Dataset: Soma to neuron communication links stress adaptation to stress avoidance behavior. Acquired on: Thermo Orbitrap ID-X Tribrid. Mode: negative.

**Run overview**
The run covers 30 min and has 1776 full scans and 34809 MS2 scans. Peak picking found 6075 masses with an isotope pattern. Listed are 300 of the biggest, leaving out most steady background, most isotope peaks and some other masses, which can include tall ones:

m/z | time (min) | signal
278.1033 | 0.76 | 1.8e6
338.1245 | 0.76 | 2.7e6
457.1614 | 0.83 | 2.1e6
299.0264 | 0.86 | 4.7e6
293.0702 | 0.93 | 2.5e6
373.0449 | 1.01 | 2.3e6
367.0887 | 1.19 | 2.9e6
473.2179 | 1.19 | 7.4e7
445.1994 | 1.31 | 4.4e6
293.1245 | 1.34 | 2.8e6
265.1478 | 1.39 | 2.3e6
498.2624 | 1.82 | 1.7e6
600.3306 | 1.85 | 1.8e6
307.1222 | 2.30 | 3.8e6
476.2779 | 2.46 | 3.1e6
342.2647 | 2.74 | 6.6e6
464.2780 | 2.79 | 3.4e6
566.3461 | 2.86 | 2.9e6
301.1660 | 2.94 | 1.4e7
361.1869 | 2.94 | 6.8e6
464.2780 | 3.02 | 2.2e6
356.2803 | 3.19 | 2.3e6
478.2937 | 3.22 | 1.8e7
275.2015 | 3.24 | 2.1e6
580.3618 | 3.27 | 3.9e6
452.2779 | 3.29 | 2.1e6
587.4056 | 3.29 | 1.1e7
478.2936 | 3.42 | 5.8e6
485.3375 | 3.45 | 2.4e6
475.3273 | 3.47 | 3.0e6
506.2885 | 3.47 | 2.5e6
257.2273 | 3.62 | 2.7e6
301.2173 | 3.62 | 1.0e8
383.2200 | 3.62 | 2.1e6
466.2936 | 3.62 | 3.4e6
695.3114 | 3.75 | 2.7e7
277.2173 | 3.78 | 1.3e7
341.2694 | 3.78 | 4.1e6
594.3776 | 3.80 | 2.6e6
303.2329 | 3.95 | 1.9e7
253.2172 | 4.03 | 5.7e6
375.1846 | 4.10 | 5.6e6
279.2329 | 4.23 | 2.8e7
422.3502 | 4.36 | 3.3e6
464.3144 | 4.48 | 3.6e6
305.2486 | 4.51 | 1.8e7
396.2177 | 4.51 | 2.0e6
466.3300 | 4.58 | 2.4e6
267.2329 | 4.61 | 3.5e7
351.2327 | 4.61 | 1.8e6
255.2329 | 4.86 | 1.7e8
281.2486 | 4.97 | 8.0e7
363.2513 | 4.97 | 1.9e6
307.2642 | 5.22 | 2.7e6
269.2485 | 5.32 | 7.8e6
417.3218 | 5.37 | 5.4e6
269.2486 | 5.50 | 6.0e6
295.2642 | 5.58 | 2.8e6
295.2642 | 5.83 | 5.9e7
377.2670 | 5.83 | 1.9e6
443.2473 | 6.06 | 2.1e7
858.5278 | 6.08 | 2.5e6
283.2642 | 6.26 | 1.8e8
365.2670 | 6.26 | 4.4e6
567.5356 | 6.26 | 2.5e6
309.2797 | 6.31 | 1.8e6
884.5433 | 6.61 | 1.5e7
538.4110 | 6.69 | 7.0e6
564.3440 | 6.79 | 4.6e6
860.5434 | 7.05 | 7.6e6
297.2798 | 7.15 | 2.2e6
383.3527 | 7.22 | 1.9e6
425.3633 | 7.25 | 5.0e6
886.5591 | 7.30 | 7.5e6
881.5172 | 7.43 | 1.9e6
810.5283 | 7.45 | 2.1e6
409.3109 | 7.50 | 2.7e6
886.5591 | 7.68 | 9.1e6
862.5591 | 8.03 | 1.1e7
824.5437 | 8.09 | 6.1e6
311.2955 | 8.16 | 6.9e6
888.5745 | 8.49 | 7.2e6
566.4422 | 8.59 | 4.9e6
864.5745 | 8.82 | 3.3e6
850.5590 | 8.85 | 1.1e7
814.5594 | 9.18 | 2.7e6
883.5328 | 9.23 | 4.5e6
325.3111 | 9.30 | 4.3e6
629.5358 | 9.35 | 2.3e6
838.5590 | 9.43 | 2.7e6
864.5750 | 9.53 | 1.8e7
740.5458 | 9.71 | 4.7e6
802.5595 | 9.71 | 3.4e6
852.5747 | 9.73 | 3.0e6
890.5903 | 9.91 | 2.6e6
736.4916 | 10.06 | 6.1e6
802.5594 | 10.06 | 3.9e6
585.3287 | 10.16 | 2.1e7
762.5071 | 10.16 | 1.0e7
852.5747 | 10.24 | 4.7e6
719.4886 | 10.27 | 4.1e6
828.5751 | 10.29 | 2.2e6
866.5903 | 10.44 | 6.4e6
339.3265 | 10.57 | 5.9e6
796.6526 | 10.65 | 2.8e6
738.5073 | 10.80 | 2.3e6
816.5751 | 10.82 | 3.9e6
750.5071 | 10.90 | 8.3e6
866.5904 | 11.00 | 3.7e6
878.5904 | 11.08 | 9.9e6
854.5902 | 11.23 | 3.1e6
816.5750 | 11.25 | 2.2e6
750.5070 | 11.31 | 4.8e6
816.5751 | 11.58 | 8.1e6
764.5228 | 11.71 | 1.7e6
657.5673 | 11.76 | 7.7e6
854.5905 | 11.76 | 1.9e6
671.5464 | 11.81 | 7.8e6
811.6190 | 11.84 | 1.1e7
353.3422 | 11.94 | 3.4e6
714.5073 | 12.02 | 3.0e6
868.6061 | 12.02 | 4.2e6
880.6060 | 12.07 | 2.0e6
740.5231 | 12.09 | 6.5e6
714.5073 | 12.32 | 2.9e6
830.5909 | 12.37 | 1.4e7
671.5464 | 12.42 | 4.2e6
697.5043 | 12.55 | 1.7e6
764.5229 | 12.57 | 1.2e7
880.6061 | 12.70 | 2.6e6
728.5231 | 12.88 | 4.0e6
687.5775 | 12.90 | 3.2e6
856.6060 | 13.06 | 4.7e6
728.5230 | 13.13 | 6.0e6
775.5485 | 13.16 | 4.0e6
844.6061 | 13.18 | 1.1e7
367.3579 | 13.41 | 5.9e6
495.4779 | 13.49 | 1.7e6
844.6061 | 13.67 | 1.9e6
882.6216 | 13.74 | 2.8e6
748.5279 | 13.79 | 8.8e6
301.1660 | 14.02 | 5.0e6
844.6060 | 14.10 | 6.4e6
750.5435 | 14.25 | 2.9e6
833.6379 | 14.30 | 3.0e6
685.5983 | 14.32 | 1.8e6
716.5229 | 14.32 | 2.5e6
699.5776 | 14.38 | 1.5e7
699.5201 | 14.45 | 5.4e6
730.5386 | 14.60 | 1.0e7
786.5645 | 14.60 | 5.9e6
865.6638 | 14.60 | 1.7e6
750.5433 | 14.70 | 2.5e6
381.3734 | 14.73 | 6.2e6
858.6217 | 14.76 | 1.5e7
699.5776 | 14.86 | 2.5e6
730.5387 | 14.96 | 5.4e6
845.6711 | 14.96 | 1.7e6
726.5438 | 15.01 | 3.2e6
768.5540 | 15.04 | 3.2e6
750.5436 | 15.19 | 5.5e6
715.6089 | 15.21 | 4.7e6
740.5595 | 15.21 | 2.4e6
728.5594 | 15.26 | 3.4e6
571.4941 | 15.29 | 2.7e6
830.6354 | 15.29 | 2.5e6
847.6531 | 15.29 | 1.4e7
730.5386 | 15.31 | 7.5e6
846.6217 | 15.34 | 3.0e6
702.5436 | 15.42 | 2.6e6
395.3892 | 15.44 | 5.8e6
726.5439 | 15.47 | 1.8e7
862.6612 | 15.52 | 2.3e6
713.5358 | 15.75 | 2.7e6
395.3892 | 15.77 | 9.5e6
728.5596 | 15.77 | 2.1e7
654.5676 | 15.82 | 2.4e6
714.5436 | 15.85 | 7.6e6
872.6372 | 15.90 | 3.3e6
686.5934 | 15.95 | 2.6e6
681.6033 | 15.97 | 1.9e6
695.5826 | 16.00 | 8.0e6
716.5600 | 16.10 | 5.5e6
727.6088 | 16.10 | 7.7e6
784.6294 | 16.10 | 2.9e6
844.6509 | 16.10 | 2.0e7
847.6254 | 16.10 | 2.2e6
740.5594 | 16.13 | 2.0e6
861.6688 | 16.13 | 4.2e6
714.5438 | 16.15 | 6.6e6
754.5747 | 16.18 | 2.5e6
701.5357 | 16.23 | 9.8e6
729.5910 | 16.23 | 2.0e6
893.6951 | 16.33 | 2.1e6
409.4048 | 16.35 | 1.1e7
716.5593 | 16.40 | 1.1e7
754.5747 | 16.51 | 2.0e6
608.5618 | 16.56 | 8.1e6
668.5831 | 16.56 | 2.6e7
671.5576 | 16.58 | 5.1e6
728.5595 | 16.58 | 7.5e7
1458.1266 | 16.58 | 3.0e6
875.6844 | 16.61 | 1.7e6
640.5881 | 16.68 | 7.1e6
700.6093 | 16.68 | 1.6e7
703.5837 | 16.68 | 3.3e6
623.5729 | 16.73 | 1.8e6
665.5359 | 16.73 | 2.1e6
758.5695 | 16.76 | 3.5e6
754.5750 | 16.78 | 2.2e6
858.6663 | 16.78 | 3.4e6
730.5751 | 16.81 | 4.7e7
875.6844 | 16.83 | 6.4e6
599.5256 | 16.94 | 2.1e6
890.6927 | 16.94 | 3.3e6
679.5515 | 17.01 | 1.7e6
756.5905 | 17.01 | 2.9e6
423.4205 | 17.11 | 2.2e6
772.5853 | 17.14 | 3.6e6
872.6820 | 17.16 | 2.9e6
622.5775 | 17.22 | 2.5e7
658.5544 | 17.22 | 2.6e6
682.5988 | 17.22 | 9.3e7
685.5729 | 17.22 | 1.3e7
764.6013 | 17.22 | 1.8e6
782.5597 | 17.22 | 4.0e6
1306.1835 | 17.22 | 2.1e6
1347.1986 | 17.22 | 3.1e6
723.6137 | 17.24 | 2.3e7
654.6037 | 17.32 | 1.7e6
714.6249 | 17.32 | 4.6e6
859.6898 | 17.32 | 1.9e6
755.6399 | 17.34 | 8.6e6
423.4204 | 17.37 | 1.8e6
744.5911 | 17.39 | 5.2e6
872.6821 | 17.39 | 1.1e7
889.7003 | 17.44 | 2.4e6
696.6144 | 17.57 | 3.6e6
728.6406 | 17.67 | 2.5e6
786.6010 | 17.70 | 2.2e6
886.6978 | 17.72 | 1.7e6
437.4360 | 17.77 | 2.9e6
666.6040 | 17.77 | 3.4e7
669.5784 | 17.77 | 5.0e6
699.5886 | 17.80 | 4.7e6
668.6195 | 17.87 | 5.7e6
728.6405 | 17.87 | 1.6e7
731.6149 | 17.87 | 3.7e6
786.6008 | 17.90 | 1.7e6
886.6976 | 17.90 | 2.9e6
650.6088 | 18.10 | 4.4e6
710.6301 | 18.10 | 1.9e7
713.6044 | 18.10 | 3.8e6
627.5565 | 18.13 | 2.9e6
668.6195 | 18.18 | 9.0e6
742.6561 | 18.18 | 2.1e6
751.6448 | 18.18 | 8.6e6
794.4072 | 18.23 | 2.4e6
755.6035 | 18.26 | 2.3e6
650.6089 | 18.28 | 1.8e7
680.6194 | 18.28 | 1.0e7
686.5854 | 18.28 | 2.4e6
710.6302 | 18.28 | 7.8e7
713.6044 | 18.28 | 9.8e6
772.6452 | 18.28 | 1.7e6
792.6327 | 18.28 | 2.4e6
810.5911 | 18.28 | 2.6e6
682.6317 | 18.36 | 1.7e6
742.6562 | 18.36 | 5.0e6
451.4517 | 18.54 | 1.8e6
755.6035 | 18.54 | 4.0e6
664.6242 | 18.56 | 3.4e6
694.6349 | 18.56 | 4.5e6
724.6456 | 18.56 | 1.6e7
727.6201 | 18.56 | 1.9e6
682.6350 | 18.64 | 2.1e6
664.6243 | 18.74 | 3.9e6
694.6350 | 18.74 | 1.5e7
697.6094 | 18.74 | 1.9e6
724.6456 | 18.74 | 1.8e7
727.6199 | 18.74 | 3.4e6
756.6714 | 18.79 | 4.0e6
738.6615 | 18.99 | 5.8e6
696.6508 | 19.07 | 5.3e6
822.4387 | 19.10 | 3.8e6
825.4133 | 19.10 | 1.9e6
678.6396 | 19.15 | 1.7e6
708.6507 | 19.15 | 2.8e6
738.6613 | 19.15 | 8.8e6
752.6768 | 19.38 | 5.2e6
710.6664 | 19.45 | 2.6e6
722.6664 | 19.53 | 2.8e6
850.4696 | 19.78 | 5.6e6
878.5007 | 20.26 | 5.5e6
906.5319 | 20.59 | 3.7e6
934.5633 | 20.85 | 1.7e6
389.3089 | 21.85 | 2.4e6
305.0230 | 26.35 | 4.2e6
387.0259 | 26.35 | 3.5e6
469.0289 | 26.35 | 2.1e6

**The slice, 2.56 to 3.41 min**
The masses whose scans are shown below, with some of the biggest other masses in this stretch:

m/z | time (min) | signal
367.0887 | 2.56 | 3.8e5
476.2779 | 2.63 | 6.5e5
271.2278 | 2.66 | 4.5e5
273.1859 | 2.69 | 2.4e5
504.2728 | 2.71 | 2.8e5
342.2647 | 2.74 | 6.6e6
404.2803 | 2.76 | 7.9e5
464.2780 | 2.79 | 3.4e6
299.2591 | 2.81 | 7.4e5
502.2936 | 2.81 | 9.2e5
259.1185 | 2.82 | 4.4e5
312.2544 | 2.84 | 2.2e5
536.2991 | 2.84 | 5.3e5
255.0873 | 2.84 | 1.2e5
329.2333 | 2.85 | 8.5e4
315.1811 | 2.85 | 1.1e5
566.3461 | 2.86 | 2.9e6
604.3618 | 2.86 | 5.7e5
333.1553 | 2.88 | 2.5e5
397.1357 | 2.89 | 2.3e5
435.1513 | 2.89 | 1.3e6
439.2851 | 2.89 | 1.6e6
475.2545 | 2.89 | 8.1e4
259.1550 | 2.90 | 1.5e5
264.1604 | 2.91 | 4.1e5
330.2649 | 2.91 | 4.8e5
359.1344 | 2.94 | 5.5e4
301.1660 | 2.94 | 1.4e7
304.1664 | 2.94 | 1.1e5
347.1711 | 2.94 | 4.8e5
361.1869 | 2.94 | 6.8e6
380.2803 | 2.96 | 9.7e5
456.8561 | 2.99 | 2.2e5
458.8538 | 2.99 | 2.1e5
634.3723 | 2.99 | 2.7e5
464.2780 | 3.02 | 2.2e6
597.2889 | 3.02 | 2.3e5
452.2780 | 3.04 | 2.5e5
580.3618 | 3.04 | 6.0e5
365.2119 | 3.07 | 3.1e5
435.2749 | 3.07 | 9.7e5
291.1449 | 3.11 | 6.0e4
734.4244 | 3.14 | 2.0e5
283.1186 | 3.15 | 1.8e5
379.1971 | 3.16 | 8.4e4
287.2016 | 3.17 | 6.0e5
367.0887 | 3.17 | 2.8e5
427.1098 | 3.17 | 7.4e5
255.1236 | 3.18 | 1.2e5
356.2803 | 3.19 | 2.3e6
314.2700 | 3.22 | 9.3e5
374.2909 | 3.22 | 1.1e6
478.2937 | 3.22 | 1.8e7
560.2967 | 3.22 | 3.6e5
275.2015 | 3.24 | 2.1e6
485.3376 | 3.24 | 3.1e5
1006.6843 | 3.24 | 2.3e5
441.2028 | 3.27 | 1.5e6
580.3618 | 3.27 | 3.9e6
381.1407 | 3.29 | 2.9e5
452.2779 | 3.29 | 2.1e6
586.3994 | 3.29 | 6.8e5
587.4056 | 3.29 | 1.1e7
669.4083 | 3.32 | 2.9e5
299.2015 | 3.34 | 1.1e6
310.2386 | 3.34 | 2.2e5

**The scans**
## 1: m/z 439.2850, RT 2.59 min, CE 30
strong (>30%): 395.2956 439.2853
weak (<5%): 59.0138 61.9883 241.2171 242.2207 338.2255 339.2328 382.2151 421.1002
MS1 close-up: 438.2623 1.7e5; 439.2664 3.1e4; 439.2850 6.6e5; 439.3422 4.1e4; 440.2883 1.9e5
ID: Likely formula C28H40O4 ([M-H]-, ion C28H39O4-).

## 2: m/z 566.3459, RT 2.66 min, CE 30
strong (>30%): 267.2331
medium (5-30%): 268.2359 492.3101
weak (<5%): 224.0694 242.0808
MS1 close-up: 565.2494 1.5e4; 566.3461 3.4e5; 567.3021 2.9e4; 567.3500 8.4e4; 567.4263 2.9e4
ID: The ion is C27H53NO9P-. Likely class: Glycerophospholipids.

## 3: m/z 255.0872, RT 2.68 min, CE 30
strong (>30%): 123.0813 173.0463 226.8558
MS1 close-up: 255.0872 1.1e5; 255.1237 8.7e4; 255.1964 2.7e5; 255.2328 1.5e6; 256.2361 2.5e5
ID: The ion is C12H15O6-.

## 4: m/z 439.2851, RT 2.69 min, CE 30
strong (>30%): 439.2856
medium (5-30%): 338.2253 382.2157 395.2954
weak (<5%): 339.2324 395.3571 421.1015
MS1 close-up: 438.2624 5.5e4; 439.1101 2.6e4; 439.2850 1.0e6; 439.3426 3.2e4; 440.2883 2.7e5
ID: Assigned product ions: 395.2954 C27H39O2-, 339.2324 C23H31O2-. Likely formula C28H40O4 ([M-H]-, ion C28H39O4-).

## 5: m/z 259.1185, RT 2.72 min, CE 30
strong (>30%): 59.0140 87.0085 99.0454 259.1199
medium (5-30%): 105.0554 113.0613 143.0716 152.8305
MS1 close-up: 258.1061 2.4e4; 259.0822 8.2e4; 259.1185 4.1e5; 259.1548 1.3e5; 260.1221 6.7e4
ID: The ion is C12H19O6-.

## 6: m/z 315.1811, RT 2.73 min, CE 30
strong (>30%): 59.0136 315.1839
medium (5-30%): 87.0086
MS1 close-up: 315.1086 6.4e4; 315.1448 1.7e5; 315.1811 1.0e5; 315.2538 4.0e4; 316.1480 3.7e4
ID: Peaks explained: 87.0086 C3H3O3-, 59.0136 C2H3O2-. The ion is C16H27O6-.

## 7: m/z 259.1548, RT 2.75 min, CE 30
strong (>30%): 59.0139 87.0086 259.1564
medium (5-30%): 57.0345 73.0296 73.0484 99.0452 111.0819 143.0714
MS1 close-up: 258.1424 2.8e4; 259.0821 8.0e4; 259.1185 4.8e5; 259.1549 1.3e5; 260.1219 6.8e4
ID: Peaks explained: 111.0819 C7H11O-, 99.0452 C5H7O2-, 87.0086 C3H3O3-, 59.0139 C2H3O2-. The ion is C13H23O5-.

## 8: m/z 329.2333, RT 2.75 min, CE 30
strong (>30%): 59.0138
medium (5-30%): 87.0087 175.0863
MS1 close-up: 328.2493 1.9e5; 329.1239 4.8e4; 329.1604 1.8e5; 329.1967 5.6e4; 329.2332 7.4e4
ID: The ion is C18H33O5-.

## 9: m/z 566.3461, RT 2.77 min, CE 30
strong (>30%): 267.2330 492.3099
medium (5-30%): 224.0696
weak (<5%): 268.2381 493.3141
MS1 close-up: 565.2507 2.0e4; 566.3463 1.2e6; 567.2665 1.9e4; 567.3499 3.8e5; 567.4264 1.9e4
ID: The ion is C27H53NO9P-. Likely class: Glycerophospholipids.

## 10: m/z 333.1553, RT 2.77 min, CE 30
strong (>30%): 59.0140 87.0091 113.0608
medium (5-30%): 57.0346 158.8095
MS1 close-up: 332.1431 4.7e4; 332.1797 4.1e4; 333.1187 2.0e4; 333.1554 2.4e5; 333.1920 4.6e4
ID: Assigned ions: 113.0608 C6H9O2-, 87.0091 C3H3O3-, 59.0140 C2H3O2-. Tentative composition C15H25O8-.

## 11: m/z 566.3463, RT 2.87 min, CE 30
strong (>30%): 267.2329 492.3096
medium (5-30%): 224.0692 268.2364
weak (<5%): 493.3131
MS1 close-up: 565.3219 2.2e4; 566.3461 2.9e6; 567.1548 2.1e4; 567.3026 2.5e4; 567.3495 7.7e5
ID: The ion is C27H53NO9P-. Likely class: Glycerophospholipids.

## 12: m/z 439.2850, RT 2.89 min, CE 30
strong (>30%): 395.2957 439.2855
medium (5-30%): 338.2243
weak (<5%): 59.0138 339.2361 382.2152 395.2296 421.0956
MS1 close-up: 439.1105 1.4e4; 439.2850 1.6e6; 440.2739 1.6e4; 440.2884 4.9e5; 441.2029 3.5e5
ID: Likely formula C28H40O4 ([M-H]-, ion C28H39O4-).

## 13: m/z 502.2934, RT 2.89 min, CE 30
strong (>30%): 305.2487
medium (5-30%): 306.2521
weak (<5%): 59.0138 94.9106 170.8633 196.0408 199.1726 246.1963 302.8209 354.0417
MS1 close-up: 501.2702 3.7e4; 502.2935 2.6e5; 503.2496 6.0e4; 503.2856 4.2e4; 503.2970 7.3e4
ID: Assigned ions: 305.2487 C20H33O2-, 59.0138 C2H3O2-. Likely formula C25H46NO7P ([M-H]-, ion C25H45NO7P-). Likely class: Glycerophospholipids.

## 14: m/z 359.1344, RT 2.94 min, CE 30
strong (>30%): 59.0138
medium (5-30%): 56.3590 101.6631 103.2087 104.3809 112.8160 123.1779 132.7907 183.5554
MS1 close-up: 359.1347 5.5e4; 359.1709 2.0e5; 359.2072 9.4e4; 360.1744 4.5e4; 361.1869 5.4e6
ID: The ion is C16H23O9-. A better scan would help confirm this. The spectrum may be mixed.

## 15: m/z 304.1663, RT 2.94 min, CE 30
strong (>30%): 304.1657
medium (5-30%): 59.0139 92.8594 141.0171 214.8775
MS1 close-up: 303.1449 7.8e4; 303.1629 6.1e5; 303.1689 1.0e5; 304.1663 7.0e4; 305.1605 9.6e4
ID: Tentative composition C16H22N3O3-. Another ion of the same compound would help confirm this.

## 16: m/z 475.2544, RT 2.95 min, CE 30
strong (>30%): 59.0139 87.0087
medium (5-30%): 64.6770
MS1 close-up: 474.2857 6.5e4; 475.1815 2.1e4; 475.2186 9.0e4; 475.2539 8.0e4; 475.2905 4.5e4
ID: Tentative composition C23H39O10-. The spectrum may be mixed.

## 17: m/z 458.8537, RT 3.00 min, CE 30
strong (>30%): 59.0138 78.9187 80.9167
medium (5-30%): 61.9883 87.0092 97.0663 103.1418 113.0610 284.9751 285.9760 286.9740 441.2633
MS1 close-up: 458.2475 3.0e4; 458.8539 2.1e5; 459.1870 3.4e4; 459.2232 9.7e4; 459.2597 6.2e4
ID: Unknown. The spectrum may be mixed.

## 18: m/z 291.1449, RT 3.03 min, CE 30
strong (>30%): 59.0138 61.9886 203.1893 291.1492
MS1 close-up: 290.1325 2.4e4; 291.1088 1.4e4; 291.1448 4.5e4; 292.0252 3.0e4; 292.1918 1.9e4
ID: The ion is C13H23O7-. Another ion of the same compound would help confirm this.

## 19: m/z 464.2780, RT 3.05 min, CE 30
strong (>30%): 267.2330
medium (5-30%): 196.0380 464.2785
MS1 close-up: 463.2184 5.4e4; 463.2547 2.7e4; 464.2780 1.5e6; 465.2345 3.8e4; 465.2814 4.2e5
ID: [M-H]- of LPE 17:1, C22H44NO7P (rule-based lipid annotation). The chain is known only by its carbons and double bonds.

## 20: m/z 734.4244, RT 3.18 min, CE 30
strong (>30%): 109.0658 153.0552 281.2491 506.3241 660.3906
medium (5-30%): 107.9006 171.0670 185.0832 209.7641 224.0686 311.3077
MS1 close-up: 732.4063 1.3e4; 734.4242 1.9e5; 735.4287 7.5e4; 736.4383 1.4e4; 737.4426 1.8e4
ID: The ion is C36H65NO12P-. Likely class: Glycerophospholipids.

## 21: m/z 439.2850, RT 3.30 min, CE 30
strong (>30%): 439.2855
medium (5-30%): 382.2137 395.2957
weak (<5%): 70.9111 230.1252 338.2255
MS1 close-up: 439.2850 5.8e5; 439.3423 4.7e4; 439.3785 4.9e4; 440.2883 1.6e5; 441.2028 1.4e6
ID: Precursor loses CO2 to 395.2957. Likely formula C28H40O4 ([M-H]-, ion C28H39O4-).

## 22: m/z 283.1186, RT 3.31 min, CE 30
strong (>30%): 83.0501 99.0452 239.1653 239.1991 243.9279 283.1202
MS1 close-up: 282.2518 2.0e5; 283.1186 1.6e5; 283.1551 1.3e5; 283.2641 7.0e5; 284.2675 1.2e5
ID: Fragment formulas: 99.0452 C5H7O2-, 83.0501 C5H7O-. Tentative composition C14H19O6-. The spectrum may be mixed.

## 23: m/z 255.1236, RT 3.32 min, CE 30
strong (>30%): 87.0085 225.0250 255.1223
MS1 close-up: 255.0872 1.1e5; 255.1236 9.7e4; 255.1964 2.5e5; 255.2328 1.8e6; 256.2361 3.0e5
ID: Tentative composition C13H19O5-. A better scan would help confirm this. The spectrum may be mixed.

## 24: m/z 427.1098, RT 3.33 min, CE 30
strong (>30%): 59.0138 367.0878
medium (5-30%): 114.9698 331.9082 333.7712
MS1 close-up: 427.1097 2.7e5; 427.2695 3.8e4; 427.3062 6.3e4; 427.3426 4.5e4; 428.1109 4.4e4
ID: Ranked ion formulas (unconfirmed): C15H23O14-, score 0.26.

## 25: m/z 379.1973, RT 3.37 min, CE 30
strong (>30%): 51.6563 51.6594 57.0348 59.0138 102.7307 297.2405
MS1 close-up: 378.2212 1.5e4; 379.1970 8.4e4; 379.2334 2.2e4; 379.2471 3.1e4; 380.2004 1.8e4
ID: Tentative composition C17H31O9-. A better scan would help confirm this. Some main peaks are unassigned, so the spectrum may be mixed.

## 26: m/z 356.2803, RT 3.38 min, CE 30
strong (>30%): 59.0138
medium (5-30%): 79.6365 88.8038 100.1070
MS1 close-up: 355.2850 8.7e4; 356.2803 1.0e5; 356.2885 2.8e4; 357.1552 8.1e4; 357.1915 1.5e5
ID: The ion is C20H38NO4-. A better scan would help confirm this.

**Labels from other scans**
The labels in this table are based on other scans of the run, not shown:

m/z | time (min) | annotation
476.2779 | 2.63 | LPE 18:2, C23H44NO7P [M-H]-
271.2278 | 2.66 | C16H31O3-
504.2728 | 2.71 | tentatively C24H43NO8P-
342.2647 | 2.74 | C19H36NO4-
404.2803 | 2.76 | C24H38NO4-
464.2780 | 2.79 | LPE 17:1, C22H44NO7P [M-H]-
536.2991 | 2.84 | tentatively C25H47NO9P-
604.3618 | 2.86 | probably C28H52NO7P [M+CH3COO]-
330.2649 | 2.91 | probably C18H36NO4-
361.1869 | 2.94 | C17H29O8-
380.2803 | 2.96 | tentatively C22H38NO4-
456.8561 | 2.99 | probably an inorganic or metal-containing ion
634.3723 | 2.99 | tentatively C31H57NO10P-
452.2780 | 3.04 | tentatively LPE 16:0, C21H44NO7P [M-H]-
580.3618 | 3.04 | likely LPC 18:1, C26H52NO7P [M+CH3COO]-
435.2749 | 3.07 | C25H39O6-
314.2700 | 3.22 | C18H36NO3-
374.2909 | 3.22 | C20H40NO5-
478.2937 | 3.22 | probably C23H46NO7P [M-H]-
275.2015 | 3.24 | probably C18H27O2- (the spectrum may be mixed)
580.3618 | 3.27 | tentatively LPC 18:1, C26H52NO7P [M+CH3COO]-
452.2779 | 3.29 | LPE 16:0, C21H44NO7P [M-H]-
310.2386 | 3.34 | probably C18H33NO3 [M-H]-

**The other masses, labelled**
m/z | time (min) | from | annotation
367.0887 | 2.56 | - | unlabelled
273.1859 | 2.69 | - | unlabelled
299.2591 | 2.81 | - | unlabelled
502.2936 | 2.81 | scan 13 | probably C25H46NO7P [M-H]-
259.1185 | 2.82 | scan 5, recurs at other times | C12H19O6- (perhaps background, or a peak's tail)
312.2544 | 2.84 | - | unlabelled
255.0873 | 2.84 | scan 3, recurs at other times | C12H15O6- (perhaps background, or a peak's tail)
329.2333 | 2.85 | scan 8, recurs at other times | C18H33O5- (perhaps background, or a peak's tail)
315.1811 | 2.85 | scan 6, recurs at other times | C16H27O6- (perhaps background, or a peak's tail)
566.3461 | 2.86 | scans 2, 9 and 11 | C27H53NO9P-
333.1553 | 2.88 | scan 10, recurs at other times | tentatively C15H25O8- (perhaps background, or a peak's tail)
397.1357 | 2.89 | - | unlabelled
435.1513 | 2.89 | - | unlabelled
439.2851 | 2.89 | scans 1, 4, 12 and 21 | probably C28H40O4 [M-H]-
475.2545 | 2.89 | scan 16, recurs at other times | tentatively C23H39O10- (the spectrum may be mixed) (perhaps background, or a peak's tail)
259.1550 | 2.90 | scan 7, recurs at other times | C13H23O5- (perhaps background, or a peak's tail)
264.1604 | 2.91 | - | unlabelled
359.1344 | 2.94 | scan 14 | probably C16H23O9- (the spectrum may be mixed)
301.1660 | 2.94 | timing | probably [M-H]- of the molecule that gives 361.1869 (C15H26O6)
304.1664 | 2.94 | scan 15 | tentatively C16H22N3O3-
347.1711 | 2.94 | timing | probably [M+HCOO]- of the molecule that gives 361.1869 (C15H26O6)
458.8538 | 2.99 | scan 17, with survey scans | probably an isotope peak of 456.8561
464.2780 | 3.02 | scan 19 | LPE 17:1, C22H44NO7P [M-H]-
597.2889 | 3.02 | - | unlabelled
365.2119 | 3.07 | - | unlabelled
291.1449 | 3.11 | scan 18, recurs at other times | probably C13H23O7- (perhaps background, or a peak's tail)
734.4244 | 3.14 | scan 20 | C36H65NO12P-
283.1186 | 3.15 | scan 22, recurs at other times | tentatively C14H19O6- (the spectrum may be mixed) (perhaps background, or a peak's tail)
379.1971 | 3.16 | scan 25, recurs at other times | tentatively C17H31O9- (the spectrum may be mixed) (perhaps background, or a peak's tail)
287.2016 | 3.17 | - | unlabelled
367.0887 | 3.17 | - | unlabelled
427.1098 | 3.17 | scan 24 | unlabelled
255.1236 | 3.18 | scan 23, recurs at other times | tentatively C13H19O5- (the spectrum may be mixed) (perhaps background, or a peak's tail)
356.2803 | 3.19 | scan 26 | probably C20H38NO4-
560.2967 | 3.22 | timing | probably [M-H+CH3COONa]- of the molecule that gives 478.2937 (C23H46NO7P)
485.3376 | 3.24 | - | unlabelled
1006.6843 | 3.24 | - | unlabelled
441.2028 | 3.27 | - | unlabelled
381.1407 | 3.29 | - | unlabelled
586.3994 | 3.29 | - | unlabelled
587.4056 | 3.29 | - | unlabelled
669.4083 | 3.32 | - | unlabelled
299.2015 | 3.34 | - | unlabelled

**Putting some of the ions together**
- At 2.94 min, 3 masses probably come from one molecule, C15H26O6: 361.1869 [M+CH3COO]-, 301.1660 [M-H]- and 347.1711 [M+HCOO]-.
- At 3.22 min, 2 masses probably come from one molecule, C23H46NO7P: 478.2937 [M-H]- and 560.2967 [M-H+CH3COONa]-.